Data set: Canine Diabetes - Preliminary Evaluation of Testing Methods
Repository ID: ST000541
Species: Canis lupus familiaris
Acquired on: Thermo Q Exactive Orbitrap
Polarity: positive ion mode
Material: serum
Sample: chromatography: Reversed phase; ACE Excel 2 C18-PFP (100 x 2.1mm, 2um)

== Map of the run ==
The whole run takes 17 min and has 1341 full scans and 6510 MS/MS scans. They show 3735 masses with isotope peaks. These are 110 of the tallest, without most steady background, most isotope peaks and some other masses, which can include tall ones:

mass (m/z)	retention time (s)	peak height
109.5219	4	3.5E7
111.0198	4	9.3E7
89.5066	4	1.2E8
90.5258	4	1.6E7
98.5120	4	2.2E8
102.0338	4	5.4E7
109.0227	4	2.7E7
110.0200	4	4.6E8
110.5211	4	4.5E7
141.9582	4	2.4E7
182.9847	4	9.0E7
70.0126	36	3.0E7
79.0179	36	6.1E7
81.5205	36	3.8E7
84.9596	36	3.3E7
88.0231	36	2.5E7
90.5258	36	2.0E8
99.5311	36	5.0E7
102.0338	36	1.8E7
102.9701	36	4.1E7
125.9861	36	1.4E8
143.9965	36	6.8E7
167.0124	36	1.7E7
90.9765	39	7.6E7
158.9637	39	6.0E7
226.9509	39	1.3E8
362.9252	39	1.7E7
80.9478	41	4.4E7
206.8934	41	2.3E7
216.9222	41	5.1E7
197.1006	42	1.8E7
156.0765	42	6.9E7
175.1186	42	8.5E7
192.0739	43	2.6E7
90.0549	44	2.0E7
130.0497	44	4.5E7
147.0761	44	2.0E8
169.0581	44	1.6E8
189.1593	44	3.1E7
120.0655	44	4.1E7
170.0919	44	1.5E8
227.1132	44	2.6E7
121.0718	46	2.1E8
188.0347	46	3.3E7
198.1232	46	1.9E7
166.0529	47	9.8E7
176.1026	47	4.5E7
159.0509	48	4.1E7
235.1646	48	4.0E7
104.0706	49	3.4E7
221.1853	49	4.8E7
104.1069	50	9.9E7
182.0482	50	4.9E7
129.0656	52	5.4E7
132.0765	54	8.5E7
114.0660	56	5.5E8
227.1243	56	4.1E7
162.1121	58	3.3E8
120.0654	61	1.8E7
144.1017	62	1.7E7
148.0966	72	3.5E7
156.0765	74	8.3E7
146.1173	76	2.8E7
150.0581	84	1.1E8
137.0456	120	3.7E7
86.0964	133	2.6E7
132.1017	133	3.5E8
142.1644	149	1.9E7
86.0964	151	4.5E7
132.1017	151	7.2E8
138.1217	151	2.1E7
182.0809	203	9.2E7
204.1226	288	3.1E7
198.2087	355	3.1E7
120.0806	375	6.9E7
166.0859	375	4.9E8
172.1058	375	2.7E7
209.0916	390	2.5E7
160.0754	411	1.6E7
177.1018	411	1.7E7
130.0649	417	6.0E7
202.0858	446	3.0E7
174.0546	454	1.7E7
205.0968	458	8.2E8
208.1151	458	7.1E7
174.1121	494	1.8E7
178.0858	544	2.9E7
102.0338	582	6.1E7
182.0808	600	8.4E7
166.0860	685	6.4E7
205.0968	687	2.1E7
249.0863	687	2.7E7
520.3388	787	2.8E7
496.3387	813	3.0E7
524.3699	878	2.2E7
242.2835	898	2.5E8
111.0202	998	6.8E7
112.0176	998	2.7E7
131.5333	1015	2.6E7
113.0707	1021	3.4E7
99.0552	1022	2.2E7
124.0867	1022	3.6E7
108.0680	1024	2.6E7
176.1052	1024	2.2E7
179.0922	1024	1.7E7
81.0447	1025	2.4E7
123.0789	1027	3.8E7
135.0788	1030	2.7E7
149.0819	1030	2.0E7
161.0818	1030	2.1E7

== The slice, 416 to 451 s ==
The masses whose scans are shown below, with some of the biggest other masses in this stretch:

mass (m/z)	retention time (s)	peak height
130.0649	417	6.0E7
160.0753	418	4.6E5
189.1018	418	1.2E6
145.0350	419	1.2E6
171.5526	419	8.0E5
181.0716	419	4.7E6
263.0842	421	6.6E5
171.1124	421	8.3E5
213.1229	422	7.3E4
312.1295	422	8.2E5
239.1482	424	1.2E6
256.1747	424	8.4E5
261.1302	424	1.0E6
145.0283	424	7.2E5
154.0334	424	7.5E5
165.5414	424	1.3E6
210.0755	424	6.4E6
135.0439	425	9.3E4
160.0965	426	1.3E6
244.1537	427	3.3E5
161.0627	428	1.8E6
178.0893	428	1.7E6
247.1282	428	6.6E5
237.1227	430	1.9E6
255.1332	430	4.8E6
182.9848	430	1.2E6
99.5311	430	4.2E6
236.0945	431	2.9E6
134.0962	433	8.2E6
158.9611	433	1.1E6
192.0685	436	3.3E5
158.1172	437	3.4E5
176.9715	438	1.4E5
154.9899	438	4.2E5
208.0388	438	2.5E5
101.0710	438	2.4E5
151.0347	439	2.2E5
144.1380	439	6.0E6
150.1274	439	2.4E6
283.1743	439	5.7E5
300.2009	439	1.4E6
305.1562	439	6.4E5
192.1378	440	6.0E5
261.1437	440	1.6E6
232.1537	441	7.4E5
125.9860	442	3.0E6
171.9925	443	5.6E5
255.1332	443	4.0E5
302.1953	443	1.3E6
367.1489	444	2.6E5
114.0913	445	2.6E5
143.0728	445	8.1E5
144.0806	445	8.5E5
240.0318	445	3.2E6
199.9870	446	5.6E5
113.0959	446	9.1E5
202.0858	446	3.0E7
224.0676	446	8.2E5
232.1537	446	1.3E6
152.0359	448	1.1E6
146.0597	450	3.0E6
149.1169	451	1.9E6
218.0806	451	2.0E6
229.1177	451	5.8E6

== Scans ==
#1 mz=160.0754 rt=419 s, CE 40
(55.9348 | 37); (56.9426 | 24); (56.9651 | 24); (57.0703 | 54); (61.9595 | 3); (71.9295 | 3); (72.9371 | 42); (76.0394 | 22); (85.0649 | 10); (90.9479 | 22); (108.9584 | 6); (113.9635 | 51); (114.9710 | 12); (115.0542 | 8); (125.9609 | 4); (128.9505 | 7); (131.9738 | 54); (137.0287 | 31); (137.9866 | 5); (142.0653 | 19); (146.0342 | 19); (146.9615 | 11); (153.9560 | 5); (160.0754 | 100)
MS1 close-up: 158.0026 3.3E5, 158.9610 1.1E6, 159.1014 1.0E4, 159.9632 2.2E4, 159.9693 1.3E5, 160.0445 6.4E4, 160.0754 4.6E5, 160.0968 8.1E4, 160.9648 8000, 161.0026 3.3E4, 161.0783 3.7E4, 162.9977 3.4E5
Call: Ion formula C10H10NO+; adduct and structure open. Possibly formed in the source. Some main peaks are unassigned, so the spectrum may be mixed.

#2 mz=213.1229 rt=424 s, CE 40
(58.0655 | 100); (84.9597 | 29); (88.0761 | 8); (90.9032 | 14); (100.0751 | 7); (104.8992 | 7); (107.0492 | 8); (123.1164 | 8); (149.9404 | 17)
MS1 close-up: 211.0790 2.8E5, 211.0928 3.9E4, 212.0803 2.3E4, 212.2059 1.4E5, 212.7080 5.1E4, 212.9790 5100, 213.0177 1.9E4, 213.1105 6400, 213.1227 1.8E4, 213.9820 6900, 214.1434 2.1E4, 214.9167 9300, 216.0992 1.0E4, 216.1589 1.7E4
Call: Best ion formula, uncertain: C10H17N2O3+. The spectrum may be mixed.
Assigned peaks: 123.1164 C9H15+ (CH2N2O3 lost); 107.0492 C7H7O+ (C3H10N2O2 lost); 100.0751 C5H10NO+ (C5H7NO2 lost); 88.0761 C4H10NO+ (C6H7NO2 lost); 58.0655 C3H8N+ (C7H9NO3 lost)

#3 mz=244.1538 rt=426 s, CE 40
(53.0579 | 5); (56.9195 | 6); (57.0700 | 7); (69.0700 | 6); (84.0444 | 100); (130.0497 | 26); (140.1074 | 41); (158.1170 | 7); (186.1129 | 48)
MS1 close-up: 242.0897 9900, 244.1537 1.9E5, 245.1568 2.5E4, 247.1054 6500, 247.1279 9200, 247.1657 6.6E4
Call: Ion formula C12H22NO4+; adduct and structure open.
Assigned peaks: 186.1129 C9H16NO3+ (C3H6O lost); 158.1170 C8H16NO2+ (C4H6O2 lost); 140.1074 C8H14NO+ (C4H8O3 lost); 130.0497 C5H8NO3+ (C7H14O lost); 84.0444 C4H6NO+ (C8H16O3 lost); 69.0700 C5H9+ (C7H13NO4 lost); 57.0700 C4H9+ (C8H13NO4 lost)

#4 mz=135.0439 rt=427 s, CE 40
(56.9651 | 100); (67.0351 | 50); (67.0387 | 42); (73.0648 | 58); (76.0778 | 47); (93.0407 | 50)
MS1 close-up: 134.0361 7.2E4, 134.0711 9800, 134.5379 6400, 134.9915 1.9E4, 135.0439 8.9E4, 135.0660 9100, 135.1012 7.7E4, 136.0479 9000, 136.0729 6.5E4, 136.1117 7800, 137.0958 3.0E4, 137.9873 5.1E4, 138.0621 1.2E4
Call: Best ion formula, uncertain: C8H7O2+. Possibly formed in the source. Some main peaks are unassigned, so the spectrum may be mixed. The spectrum may be mixed.

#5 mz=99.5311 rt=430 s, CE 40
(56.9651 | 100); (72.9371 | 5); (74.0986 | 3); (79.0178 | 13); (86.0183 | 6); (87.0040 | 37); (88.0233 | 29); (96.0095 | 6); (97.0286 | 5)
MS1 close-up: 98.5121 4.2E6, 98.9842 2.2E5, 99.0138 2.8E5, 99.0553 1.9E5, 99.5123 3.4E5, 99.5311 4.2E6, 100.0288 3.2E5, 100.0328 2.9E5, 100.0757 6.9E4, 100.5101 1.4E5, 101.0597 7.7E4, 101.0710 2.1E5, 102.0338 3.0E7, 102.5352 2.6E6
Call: No confident match or formula.

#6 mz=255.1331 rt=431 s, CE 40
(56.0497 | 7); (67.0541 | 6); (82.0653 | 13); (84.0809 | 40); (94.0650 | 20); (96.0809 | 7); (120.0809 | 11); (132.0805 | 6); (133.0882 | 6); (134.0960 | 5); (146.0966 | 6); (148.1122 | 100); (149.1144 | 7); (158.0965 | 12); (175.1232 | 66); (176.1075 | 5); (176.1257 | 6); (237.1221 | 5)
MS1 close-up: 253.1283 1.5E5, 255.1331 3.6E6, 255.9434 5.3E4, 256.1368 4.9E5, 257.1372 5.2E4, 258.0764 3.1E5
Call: [M+H]+ of C12H18N2O4; best candidate, uncertain: pyrraline, NC(CCCCn1c(C=O)ccc1CO)C(=O)O. Likely class: Carboxylic acids and derivatives.
Chance of each structure for C12H18N2O4 [M+H]+: pyrraline, NC(CCCCn1c(C=O)ccc1CO)C(=O)O (0.69); NC(CCCCc1cc(CO)[nH]c1C=O)C(=O)O (0.04); something else (0.27)
Assigned peaks: 176.1075 C11H14NO+ (CH5NO3 lost); 175.1232 C11H15N2+ (CH4O4 lost); 158.0965 C11H12N+; 148.1122 C10H14N+ (C2H5NO4 lost); 146.0966 C10H12N+ (C2H7NO4 lost); 134.0960 C9H12N+ (C3H7NO4 lost); 132.0805 C9H10N+ (C3H9NO4 lost); 120.0809 C8H10N+ (C4H9NO4 lost); 96.0809 C6H10N+ (C6H9NO4 lost); 94.0650 C6H8N+ (C6H11NO4 lost); 84.0809 C5H10N+ (C7H9NO4 lost); 82.0653 C5H8N+ (C7H11NO4 lost); 67.0541 C5H7+ (C7H12N2O4 lost); 56.0497 C3H6N+ (C9H13NO4 lost)

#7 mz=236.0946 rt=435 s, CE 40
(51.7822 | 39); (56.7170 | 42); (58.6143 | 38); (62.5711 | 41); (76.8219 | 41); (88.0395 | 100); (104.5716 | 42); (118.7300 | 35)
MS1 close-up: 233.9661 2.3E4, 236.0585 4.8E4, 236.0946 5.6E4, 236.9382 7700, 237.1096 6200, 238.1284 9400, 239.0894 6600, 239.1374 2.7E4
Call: Ion formula C9H18NO4S+; adduct and structure open. A better scan would help confirm this. Some main peaks are unassigned, so the spectrum may be mixed.

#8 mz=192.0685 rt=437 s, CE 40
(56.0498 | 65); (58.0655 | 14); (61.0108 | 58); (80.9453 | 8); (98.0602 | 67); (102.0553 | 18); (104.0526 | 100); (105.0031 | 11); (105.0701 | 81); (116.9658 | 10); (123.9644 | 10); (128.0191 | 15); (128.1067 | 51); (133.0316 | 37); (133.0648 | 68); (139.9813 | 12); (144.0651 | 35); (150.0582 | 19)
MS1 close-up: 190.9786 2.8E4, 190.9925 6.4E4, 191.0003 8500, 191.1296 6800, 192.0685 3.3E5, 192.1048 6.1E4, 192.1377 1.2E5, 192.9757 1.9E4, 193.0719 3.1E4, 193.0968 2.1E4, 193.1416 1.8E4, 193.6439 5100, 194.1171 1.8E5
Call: Ion C7H14NO3S+, likely [M+H]+ of C7H13NO3S; structure open.
Chance of each structure for C7H13NO3S [M+H]+: N-acetyl-dl-methionine, CSCCC(NC(C)=O)C(=O)O (0.33); 2-(butanoylamino)-3-sulfanylpropanoic acid, CCCC(=O)NC(CS)C(=O)O (0.03); something else (0.64)
Assigned peaks: 150.0582 C5H12NO2S+ (C2H2O lost); 144.0651 C6H10NO3+ (CH4S lost); 133.0316 C5H9O2S+ (C2H5NO lost); 128.1067 C7H14NO+ (O2S lost); 104.0526 C4H10NS+ (C3H4O3 lost); 102.0553 C4H8NO2+ (C3H6OS lost); 98.0602 C5H8NO+ (C2H6O2S lost); 61.0108 C2H5S+ (C5H9NO3 lost); 58.0655 C3H8N+ (C4H6O3S lost); 56.0498 C3H6N+ (C4H8O3S lost)

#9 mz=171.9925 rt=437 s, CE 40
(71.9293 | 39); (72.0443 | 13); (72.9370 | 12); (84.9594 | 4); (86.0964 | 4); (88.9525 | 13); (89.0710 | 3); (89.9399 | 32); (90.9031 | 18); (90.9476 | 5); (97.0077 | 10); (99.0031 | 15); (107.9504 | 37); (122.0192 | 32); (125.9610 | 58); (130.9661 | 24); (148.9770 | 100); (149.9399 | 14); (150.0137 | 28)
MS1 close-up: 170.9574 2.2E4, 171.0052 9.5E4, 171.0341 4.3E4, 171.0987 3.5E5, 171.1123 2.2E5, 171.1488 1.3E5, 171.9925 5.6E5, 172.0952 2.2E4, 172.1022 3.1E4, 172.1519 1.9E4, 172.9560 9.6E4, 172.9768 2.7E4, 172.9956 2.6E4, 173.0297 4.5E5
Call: Reads as inorganic or metal-containing ion.

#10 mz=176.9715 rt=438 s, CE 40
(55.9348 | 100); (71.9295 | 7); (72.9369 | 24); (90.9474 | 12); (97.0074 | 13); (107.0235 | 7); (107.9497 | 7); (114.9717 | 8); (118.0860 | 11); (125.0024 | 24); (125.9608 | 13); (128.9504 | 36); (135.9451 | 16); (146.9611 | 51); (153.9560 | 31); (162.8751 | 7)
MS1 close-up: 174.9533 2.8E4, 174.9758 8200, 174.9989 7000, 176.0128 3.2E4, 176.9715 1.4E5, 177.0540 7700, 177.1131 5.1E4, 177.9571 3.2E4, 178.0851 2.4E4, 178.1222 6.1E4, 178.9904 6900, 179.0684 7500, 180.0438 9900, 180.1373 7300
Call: Reads as inorganic or metal-containing ion.

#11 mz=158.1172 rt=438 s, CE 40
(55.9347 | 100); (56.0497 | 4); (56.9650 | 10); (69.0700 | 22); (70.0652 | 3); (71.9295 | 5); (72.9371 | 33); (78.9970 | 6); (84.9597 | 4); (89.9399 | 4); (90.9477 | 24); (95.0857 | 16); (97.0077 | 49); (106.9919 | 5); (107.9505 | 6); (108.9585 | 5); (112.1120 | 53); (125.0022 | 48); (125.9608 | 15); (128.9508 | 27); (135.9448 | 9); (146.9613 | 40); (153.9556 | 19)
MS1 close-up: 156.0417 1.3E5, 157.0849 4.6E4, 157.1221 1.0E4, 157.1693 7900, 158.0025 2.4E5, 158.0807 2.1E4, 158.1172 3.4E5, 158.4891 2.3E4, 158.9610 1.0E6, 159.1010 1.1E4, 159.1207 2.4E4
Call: Ion C8H16NO2+, likely [M+H]+ of C8H15NO2; structure open. Some main peaks are unassigned, so the spectrum may be mixed.

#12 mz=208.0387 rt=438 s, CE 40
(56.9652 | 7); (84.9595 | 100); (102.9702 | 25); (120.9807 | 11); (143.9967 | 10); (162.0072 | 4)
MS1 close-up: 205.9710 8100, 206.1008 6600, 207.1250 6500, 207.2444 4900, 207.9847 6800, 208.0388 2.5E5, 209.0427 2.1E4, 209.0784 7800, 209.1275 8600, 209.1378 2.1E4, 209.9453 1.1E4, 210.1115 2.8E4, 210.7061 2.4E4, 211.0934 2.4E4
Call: Reads as inorganic or metal-containing ion.

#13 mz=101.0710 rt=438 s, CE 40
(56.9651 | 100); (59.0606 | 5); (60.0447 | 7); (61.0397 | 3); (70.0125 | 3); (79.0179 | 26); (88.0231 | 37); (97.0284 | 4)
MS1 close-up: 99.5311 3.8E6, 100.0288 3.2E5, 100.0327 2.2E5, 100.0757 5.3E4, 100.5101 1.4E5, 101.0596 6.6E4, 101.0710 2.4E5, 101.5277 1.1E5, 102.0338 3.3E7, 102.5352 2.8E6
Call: Best ion formula, uncertain: C4H9N2O+. This spectrum alone may not be enough to confirm it. Some main peaks are unassigned, so the spectrum may be mixed. The spectrum may be mixed.

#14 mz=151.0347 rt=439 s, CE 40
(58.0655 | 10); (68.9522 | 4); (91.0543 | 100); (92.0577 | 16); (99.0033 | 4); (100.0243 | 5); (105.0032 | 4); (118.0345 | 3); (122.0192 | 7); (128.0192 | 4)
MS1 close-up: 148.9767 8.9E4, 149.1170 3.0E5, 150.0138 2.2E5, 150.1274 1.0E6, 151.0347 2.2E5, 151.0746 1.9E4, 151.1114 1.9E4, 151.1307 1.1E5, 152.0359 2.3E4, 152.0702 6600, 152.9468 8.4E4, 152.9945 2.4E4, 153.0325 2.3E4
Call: Unknown.

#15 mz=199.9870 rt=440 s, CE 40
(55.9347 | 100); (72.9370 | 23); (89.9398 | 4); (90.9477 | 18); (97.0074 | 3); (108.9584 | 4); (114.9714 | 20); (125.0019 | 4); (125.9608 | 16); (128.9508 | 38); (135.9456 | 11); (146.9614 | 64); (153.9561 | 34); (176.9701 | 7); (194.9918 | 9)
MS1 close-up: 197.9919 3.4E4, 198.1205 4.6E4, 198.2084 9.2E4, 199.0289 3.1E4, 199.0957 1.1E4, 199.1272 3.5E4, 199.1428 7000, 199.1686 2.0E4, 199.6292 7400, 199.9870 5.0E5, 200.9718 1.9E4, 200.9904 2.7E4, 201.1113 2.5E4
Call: Reads as inorganic or metal-containing ion.

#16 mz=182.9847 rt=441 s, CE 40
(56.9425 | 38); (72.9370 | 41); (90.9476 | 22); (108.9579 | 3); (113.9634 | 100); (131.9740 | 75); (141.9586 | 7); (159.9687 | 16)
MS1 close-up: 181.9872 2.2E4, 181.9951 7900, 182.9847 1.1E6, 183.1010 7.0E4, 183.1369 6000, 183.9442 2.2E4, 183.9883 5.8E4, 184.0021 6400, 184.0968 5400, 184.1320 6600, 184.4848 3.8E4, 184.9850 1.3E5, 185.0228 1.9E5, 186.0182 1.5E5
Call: Reads as inorganic or metal-containing ion.

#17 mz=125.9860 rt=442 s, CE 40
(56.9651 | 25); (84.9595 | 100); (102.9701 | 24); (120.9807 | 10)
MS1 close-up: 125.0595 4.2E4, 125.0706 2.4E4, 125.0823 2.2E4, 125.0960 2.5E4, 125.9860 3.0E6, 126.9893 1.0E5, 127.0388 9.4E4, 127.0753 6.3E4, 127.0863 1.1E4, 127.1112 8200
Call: Likely calcium adduct ion: CaC3H4NO2+.

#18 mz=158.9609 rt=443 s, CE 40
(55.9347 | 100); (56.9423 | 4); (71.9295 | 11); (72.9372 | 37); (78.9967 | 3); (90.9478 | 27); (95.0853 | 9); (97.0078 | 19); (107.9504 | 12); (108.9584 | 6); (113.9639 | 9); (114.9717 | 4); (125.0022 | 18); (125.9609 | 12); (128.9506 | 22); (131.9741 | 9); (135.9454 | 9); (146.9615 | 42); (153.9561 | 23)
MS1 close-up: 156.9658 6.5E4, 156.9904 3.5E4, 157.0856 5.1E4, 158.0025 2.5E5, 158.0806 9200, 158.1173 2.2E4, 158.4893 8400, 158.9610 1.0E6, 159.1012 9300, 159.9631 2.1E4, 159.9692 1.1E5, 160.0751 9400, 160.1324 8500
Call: Reads as inorganic or metal-containing ion.

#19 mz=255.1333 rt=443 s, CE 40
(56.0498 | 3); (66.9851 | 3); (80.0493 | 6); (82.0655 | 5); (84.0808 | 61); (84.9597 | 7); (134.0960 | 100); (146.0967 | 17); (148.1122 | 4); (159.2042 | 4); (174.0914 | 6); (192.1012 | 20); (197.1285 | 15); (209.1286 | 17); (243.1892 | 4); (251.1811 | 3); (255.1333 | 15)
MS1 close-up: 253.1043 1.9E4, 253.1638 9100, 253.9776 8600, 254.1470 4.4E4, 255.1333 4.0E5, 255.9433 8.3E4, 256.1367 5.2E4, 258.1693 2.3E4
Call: Ion C12H19N2O4+, likely [M+H]+ of C12H18N2O4; structure open.
Chance of each structure for C12H18N2O4 [M+H]+: NC(CCCCn1cccc1C(=O)CO)C(=O)O (in silico) (0.17); something else (0.83)
Assigned peaks: 255.1333 C12H19N2O4+ (precursor); 209.1286 C11H17N2O2+ (CH2O2 lost); 197.1285 C10H17N2O2+ (C2H2O2 lost); 192.1012 C11H14NO2+ (CH5NO2 lost); 174.0914 C11H12NO+; 146.0967 C10H12N+ (C2H7NO4 lost); 134.0960 C9H12N+ (C3H7NO4 lost); 84.0808 C5H10N+ (C7H9NO4 lost); 82.0655 C5H8N+ (C7H11NO4 lost); 80.0493 C5H6N+ (C7H13NO4 lost)

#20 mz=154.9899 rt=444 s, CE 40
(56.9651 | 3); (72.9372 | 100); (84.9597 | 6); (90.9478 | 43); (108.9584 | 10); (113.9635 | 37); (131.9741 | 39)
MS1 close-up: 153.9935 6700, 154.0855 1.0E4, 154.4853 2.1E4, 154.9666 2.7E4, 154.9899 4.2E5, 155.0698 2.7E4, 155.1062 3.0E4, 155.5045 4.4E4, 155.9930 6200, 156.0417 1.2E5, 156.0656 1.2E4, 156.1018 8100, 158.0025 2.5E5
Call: Reads as inorganic or metal-containing ion.

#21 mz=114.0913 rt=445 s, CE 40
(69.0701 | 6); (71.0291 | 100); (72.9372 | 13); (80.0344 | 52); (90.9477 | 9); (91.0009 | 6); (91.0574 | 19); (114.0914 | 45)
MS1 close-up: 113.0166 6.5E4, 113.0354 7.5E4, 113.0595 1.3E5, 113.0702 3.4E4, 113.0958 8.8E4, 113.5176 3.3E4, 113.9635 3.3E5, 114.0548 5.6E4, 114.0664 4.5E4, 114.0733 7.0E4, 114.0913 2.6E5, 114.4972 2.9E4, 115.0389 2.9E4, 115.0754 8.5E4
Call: Best ion formula, uncertain: C6H12NO+. Some main peaks are unassigned, so the spectrum may be mixed. The spectrum may be mixed.

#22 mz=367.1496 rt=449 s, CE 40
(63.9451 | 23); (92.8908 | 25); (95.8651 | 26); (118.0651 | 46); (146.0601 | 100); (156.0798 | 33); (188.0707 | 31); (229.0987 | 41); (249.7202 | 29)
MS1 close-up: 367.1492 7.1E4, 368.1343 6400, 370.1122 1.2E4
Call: Best ion formula, uncertain: C17H23N2O7+. A better scan would help confirm this.
Chance of each structure for C17H22N2O7 [M+H]+: 1-beta-D-Glucopyranosyl-L-tryptophan, NC(Cc1cn(C2OC(CO)C(O)C(O)C2O)c2ccccc12)C(=O)O (0.08); O=C(O)C1Cc2c([nH]c3ccccc23)C(C(O)C(O)C(O)C(O)CO)N1 (0.04); NC(Cc1c[nH]c2ccccc12)C(=O)C(O)C(=O)C(O)C(O)C(O)CO (0.03); NC(Cc1c[nH]c2ccccc12)C(=O)OCC(=O)C(O)C(O)C(O)CO (0.03); something else (0.82)
Assigned peaks: 188.0707 C11H10NO2+ (C6H13NO5 lost); 156.0798 C11H10N+; 146.0601 C9H8NO+; 118.0651 C8H8N+

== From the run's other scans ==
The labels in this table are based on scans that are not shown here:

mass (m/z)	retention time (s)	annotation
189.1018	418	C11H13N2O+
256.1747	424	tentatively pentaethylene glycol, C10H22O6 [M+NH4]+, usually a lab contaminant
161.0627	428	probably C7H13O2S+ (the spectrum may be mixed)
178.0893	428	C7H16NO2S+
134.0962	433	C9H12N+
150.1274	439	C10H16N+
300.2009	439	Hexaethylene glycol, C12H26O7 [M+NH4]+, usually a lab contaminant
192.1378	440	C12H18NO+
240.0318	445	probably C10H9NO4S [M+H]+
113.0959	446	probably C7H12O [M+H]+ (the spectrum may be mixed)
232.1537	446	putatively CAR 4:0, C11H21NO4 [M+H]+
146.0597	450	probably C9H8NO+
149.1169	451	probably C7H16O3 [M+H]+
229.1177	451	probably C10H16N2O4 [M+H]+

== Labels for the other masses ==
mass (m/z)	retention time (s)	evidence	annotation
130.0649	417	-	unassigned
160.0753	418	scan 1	probably C10H10NO+ (the spectrum may be mixed)
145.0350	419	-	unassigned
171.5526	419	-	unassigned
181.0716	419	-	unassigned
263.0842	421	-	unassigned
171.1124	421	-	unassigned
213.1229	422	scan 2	tentatively C10H17N2O3+ (the spectrum may be mixed)
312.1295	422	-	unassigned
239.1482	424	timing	probably [M+H]+ of the molecule that gives 256.1747 (tentatively pentaethylene glycol), usually a lab contaminant
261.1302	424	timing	probably [M+Na]+ of the molecule that gives 256.1747 (tentatively pentaethylene glycol), usually a lab contaminant
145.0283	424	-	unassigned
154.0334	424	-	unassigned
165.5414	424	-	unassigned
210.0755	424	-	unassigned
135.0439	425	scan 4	tentatively C8H7O2+ (the spectrum may be mixed)
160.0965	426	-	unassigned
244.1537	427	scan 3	C12H22NO4+
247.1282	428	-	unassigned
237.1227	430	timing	probably [M+H-H2O]+ of the molecule that gives 255.1332 (tentatively pyrraline)
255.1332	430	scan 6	tentatively pyrraline, C12H18N2O4 [M+H]+
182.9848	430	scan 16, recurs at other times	probably an inorganic or metal-containing ion (perhaps background, or a peak's tail)
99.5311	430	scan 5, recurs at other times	unassigned (perhaps background, or a peak's tail)
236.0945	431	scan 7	probably C9H18NO4S+ (the spectrum may be mixed)
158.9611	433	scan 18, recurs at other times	probably an inorganic or metal-containing ion (perhaps background, or a peak's tail)
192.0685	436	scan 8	probably C7H13NO3S [M+H]+
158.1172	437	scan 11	probably C8H15NO2 [M+H]+ (the spectrum may be mixed)
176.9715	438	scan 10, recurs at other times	probably an inorganic or metal-containing ion (perhaps background, or a peak's tail)
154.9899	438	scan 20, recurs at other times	probably an inorganic or metal-containing ion (perhaps background, or a peak's tail)
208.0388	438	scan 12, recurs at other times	probably an inorganic or metal-containing ion (perhaps background, or a peak's tail)
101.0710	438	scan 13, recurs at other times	tentatively C4H9N2O+ (the spectrum may be mixed) (perhaps background, or a peak's tail)
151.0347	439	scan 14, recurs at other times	unassigned (perhaps background, or a peak's tail)
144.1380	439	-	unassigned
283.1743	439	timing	probably [M+H]+ of the molecule that gives 300.2009 (Hexaethylene glycol), usually a lab contaminant
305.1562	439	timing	probably [M+Na]+ of the molecule that gives 300.2009 (Hexaethylene glycol), usually a lab contaminant
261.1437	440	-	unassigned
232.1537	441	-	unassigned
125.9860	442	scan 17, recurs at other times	probably a calcium adduct ion (perhaps background, or a peak's tail)
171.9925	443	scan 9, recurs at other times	probably an inorganic or metal-containing ion (perhaps background, or a peak's tail)
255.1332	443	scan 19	probably C12H18N2O4 [M+H]+
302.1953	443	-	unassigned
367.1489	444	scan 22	tentatively C17H23N2O7+
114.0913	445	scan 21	tentatively C6H12NO+ (the spectrum may be mixed)
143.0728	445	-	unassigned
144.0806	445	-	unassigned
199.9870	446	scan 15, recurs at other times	probably an inorganic or metal-containing ion (perhaps background, or a peak's tail)
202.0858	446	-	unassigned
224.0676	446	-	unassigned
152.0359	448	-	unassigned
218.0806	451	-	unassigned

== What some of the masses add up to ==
- At 424 s, 3 masses probably come from one molecule, tentatively pentaethylene glycol (C10H22O6), usually a lab contaminant: 256.1747 [M+NH4]+, 239.1482 [M+H]+ and 261.1302 [M+Na]+.
- At 430 s, 2 masses probably come from one molecule, tentatively pyrraline (C12H18N2O4): 255.1332 [M+H]+ and 237.1227 [M+H-H2O]+.
- At 439 s, 3 masses probably come from one molecule, Hexaethylene glycol (C12H26O7), usually a lab contaminant: 300.2009 [M+NH4]+, 283.1743 [M+H]+ and 305.1562 [M+Na]+.